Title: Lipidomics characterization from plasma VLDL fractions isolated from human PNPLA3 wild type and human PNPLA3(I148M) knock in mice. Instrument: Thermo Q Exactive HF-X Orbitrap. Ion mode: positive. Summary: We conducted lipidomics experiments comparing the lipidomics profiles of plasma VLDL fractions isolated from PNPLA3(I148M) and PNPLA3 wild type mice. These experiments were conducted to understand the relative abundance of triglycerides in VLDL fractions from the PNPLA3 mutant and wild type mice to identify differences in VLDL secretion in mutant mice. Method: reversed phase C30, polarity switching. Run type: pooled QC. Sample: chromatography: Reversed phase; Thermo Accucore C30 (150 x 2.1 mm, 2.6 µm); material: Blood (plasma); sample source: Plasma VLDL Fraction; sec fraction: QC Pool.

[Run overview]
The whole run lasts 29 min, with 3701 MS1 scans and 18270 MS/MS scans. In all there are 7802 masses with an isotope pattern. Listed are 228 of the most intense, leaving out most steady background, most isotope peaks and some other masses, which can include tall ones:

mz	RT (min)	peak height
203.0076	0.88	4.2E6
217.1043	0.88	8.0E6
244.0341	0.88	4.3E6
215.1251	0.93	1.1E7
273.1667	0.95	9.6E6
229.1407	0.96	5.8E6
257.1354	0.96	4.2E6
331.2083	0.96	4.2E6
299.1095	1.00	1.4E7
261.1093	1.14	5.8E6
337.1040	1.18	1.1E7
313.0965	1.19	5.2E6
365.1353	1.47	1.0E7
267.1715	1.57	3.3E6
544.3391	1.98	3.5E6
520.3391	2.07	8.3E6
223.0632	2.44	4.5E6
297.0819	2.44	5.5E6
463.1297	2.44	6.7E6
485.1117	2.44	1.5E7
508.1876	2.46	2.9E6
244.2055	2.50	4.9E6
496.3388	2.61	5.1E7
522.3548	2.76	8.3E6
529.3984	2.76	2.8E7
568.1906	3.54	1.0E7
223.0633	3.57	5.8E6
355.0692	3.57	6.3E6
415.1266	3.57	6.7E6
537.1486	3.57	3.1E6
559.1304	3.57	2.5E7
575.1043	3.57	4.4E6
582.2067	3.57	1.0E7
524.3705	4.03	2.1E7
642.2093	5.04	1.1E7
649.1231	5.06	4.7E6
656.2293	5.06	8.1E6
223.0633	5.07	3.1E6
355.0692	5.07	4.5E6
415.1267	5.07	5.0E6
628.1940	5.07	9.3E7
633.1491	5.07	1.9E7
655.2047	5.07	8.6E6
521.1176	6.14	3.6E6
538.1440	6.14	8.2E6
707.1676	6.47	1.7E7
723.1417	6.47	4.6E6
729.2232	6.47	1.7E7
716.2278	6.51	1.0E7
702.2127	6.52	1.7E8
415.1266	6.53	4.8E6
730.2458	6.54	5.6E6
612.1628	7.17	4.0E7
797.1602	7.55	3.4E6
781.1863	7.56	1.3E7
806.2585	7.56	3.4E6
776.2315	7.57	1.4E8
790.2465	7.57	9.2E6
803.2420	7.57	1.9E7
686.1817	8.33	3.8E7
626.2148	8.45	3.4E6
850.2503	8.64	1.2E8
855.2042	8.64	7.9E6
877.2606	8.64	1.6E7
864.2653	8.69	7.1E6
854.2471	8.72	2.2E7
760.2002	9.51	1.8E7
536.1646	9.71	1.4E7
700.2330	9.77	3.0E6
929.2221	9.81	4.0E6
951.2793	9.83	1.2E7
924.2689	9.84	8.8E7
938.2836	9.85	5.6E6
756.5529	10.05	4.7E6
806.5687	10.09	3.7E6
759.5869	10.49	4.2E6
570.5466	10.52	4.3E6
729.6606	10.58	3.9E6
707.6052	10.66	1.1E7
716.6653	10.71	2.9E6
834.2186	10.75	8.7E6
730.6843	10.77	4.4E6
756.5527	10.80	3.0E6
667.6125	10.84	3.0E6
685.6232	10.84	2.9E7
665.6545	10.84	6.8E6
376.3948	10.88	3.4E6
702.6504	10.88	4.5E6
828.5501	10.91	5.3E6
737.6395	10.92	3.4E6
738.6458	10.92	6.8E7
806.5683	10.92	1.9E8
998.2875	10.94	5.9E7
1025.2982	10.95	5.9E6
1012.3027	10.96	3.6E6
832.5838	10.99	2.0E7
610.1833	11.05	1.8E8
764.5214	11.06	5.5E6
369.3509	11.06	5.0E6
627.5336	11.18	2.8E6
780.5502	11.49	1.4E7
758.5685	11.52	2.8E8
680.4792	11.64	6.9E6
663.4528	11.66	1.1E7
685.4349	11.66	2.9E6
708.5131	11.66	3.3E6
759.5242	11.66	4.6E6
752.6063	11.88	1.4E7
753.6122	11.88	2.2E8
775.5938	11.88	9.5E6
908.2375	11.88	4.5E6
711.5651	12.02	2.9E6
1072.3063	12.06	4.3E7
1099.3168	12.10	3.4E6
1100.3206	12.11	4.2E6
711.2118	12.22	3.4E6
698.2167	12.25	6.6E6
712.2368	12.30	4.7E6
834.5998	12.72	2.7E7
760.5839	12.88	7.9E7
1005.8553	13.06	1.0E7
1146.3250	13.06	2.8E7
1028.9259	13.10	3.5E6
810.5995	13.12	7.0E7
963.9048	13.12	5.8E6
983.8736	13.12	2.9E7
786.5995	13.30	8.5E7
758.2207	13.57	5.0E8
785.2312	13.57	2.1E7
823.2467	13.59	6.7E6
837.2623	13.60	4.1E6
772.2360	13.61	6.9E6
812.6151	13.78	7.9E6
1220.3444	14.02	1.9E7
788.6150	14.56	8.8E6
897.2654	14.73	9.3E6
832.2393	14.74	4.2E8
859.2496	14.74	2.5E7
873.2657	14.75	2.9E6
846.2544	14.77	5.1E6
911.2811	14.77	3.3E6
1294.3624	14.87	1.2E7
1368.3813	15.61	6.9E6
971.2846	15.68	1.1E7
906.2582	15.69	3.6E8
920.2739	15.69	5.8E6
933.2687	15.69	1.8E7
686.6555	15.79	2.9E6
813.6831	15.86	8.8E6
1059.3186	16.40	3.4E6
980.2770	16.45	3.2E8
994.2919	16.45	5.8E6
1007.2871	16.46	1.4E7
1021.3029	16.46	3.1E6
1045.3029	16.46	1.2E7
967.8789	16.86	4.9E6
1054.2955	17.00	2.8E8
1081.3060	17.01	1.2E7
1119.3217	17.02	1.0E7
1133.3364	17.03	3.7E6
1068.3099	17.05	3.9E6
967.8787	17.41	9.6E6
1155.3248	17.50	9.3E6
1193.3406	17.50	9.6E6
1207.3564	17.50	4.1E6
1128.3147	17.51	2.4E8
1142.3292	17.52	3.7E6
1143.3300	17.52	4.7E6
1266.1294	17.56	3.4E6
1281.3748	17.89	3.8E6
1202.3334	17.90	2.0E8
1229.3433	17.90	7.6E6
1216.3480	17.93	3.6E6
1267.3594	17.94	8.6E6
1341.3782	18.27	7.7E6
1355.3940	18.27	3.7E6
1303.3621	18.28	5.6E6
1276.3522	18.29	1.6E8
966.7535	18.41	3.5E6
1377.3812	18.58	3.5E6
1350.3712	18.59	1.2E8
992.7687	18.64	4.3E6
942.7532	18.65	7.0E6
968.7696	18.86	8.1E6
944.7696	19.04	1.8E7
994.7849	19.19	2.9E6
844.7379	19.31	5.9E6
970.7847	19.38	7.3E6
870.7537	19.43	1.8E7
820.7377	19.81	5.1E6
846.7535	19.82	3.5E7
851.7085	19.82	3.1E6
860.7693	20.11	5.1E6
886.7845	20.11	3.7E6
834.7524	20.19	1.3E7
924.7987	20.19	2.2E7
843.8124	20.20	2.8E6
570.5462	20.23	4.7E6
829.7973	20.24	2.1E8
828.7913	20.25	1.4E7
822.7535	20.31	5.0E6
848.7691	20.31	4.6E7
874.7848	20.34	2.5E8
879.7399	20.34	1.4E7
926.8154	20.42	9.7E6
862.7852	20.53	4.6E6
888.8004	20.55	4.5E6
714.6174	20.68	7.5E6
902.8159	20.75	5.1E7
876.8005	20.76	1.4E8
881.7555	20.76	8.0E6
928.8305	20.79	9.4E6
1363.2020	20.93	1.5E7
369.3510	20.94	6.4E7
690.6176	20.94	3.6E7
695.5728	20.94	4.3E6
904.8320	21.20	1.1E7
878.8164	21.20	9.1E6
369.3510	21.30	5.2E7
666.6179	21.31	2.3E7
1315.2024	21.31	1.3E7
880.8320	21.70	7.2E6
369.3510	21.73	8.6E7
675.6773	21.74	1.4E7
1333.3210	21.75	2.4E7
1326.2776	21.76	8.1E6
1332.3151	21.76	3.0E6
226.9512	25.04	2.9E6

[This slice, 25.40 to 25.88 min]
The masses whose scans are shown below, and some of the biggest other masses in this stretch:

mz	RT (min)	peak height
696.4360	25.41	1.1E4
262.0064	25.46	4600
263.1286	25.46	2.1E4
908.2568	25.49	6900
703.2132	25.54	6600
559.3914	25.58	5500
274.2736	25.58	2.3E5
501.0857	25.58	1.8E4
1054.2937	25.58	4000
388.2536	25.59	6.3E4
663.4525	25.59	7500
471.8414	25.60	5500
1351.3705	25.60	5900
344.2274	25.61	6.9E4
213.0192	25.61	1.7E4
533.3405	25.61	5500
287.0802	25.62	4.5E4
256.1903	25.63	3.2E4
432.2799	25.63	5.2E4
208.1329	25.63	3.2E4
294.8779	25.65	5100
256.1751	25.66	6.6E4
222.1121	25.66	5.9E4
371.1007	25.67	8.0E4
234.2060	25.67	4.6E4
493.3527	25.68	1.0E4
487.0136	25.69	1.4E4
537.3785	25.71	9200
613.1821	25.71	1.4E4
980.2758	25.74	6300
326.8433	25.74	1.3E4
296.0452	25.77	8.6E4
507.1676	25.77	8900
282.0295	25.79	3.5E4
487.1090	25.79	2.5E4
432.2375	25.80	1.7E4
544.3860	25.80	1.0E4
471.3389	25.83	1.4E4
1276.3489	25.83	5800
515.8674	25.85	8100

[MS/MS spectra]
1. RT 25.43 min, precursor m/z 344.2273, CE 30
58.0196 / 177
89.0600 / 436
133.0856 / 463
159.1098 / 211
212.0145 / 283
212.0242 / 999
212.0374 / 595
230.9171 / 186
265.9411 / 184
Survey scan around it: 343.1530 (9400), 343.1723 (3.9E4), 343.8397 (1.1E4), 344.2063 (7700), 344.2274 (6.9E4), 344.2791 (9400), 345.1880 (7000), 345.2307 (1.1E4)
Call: Ion formula probably C14H34NO8+. Much of the strong signal is not assigned to this ion.

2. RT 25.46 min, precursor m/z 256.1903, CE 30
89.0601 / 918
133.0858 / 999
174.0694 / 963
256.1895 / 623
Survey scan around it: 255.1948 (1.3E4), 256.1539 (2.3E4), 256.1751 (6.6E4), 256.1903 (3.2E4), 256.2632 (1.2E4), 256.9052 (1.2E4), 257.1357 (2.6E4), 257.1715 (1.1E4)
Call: Ion formula probably C14H26NO3+. This scan alone may not settle the call. (p = 0.77) The spectrum may be mixed.

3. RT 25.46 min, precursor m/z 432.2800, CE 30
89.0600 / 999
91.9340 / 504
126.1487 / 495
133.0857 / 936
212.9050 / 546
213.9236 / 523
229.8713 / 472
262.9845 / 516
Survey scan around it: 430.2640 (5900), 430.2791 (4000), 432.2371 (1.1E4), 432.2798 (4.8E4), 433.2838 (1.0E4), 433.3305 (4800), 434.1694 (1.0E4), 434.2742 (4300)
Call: Ion formula probably C18H42NO10+. Much of the strong signal is not assigned to this ion.

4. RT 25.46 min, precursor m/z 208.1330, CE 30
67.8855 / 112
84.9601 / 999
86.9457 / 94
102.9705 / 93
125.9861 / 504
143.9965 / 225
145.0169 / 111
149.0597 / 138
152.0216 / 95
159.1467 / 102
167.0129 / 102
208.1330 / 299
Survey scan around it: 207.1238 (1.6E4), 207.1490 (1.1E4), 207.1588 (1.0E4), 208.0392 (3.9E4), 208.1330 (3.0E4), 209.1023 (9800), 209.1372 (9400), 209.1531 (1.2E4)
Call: Ion formula probably C12H18NO2+. This spectrum alone may not be enough to confirm it. Much of the strong signal is not assigned to this ion. The spectrum may be mixed.

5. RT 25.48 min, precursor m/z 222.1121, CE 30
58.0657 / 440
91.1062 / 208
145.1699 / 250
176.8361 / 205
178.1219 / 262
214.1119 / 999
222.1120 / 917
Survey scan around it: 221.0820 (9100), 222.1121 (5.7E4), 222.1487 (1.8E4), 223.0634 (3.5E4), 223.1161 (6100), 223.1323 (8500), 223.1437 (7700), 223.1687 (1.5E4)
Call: Neutral losses: CO2 to 178.1219. By mass alone: 58.0657 C3H8N+. No confident formula. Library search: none.

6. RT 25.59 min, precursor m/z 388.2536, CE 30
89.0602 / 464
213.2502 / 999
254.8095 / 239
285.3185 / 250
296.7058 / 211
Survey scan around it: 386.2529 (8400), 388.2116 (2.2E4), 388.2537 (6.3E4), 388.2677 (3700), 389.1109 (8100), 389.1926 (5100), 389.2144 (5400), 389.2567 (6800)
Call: Ion formula probably C16H38NO9+. Much of the strong signal is not assigned to this ion.

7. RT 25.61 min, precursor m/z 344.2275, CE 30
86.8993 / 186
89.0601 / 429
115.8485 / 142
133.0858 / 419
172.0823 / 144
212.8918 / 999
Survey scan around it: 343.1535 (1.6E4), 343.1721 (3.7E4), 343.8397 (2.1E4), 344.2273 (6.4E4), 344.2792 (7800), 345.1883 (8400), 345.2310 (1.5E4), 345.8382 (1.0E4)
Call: Ion formula probably C14H34NO8+. Much of the strong signal is not assigned to this ion.

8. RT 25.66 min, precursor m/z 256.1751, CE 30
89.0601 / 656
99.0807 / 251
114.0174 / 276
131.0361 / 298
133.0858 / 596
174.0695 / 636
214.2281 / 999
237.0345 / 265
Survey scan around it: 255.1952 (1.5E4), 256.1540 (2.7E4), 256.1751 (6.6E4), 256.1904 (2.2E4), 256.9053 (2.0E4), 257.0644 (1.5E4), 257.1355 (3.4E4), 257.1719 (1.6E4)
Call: The ion is C10H26NO6+. This ion alone may not settle the call. The spectrum may be mixed.

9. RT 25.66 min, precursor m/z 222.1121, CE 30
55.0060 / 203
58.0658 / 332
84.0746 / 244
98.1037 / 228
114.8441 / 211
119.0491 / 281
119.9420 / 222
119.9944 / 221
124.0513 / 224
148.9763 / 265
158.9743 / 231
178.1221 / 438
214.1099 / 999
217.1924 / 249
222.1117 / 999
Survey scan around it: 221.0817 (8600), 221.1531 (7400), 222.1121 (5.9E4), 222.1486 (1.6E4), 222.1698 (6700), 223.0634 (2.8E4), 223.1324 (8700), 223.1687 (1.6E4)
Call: Ion formula probably C12H16NO3+. This spectrum alone may not be enough to confirm it. Much of the strong signal is not assigned to this ion.

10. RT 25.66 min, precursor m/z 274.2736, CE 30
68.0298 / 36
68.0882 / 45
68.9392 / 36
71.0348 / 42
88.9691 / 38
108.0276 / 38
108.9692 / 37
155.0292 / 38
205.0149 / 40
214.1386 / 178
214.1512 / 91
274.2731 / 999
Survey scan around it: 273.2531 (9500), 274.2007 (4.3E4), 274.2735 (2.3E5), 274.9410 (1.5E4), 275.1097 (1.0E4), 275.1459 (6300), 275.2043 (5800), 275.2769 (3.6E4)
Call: Ion formula probably C16H36NO2+.

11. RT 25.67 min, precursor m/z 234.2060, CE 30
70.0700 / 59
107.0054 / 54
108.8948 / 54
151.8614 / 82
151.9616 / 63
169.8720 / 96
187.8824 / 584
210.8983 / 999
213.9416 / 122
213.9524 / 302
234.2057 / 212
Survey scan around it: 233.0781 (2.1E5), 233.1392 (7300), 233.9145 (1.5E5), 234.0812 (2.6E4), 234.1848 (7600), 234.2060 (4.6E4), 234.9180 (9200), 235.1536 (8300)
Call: Reads as inorganic or metal-containing ion. (p = 0.80) The spectrum may be mixed.

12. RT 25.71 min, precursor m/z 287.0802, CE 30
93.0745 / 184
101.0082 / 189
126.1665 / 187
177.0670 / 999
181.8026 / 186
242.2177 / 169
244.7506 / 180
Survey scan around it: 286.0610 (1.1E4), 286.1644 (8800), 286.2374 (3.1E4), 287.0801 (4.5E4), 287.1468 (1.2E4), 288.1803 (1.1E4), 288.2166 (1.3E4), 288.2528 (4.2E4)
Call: Tentatively CCC1(COP(C)(=O)OC)COP(C)(=O)OC1 (C9H20O6P2, [M+H]+). Much of the strong signal is not assigned to this ion.

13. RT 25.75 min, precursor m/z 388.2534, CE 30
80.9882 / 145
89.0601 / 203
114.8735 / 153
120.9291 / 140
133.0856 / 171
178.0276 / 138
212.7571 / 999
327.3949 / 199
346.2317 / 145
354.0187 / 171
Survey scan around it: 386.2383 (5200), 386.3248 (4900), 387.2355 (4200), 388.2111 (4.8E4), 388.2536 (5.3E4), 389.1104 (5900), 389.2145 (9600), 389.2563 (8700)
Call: Ion formula probably C16H38NO9+. Much of the strong signal is not assigned to this ion.

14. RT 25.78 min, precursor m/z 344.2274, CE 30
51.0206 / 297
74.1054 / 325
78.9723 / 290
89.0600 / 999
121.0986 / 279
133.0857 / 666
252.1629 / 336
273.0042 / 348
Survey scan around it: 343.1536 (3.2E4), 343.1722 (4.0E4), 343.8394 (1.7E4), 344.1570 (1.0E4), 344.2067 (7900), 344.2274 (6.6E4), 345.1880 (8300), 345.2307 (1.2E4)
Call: Tentatively heptaethylene glycol, OCCOCCOCCOCCOCCOCCOCCO (C14H30O8, [M+NH4]+).

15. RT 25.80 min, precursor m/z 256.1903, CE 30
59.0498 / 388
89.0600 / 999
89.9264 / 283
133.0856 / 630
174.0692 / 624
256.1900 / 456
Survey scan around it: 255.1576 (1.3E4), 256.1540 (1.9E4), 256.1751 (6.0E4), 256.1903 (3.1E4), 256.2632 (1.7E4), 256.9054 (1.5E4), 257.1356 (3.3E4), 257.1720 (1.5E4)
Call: Ion formula probably C14H26NO3+. (p = 0.64) The spectrum may be mixed.
Assigned peaks: 59.0498: C3H7O+; 256.1900: C14H26NO3+ (precursor)

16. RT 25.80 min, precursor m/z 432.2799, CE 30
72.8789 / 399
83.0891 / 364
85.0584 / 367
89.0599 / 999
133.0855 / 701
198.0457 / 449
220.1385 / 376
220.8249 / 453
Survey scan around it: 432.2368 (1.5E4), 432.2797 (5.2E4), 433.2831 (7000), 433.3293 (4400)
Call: Ion formula probably C18H42NO10+.

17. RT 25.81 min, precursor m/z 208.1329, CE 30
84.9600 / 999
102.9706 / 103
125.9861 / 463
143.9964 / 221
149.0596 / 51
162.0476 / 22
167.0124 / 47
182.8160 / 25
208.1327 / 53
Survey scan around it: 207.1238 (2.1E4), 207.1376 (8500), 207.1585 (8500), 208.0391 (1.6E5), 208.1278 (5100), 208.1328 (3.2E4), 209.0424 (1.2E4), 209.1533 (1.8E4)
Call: Ion formula probably C12H18NO2+. This spectrum alone may not be enough to confirm it. Much of the strong signal is not assigned to this ion. The spectrum may be mixed.

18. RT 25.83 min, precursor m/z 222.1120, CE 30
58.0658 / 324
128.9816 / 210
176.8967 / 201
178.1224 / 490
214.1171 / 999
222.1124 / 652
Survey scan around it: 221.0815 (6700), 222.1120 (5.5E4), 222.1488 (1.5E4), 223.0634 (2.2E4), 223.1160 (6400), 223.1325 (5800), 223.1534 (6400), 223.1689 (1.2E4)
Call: Ion formula probably C12H16NO3+.

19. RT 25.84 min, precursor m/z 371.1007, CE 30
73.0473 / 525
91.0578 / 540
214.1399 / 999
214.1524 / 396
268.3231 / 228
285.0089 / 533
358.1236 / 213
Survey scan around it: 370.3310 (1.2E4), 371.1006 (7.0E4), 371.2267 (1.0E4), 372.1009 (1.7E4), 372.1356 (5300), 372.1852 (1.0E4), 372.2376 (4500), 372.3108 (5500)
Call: Reads as siloxane background ion. (p = 0.72)

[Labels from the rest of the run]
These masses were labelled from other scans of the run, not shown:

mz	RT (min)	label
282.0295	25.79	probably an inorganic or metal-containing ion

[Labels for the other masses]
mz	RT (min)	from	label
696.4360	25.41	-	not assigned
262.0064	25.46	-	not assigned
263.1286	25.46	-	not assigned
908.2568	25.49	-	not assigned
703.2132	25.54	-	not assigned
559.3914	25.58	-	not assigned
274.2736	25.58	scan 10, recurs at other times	tentatively C16H36NO2+ (perhaps background, or a peak's tail)
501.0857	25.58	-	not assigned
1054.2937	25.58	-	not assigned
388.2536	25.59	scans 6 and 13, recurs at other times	tentatively C16H38NO9+ (the spectrum may be mixed) (perhaps background, or a peak's tail)
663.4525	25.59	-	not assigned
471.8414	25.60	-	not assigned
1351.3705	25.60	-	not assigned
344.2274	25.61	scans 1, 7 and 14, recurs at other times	tentatively heptaethylene glycol, C14H30O8 [M+NH4]+, usually a lab contaminant (perhaps background, or a peak's tail)
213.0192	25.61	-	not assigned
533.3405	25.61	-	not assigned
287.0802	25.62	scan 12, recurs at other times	tentatively CCC1(COP(C)(=O)OC)COP(C)(=O)OC1, C9H20O6P2 [M+H]+ (the spectrum may be mixed), usually a lab contaminant (perhaps background, or a peak's tail)
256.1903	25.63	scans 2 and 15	tentatively C14H26NO3+ (the spectrum may be mixed)
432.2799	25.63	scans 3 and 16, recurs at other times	tentatively C18H42NO10+ (the spectrum may be mixed) (perhaps background, or a peak's tail)
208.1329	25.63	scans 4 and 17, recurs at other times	tentatively C12H18NO2+ (the spectrum may be mixed) (perhaps background, or a peak's tail)
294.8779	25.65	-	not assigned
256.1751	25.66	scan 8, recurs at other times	probably C10H26NO6+ (the spectrum may be mixed) (perhaps background, or a peak's tail)
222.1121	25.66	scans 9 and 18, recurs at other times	tentatively C12H16NO3+ (the spectrum may be mixed) (perhaps background, or a peak's tail)
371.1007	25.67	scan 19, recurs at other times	probably a siloxane background ion (perhaps background, or a peak's tail)
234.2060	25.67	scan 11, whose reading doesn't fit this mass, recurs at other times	not assigned (perhaps background, or a peak's tail)
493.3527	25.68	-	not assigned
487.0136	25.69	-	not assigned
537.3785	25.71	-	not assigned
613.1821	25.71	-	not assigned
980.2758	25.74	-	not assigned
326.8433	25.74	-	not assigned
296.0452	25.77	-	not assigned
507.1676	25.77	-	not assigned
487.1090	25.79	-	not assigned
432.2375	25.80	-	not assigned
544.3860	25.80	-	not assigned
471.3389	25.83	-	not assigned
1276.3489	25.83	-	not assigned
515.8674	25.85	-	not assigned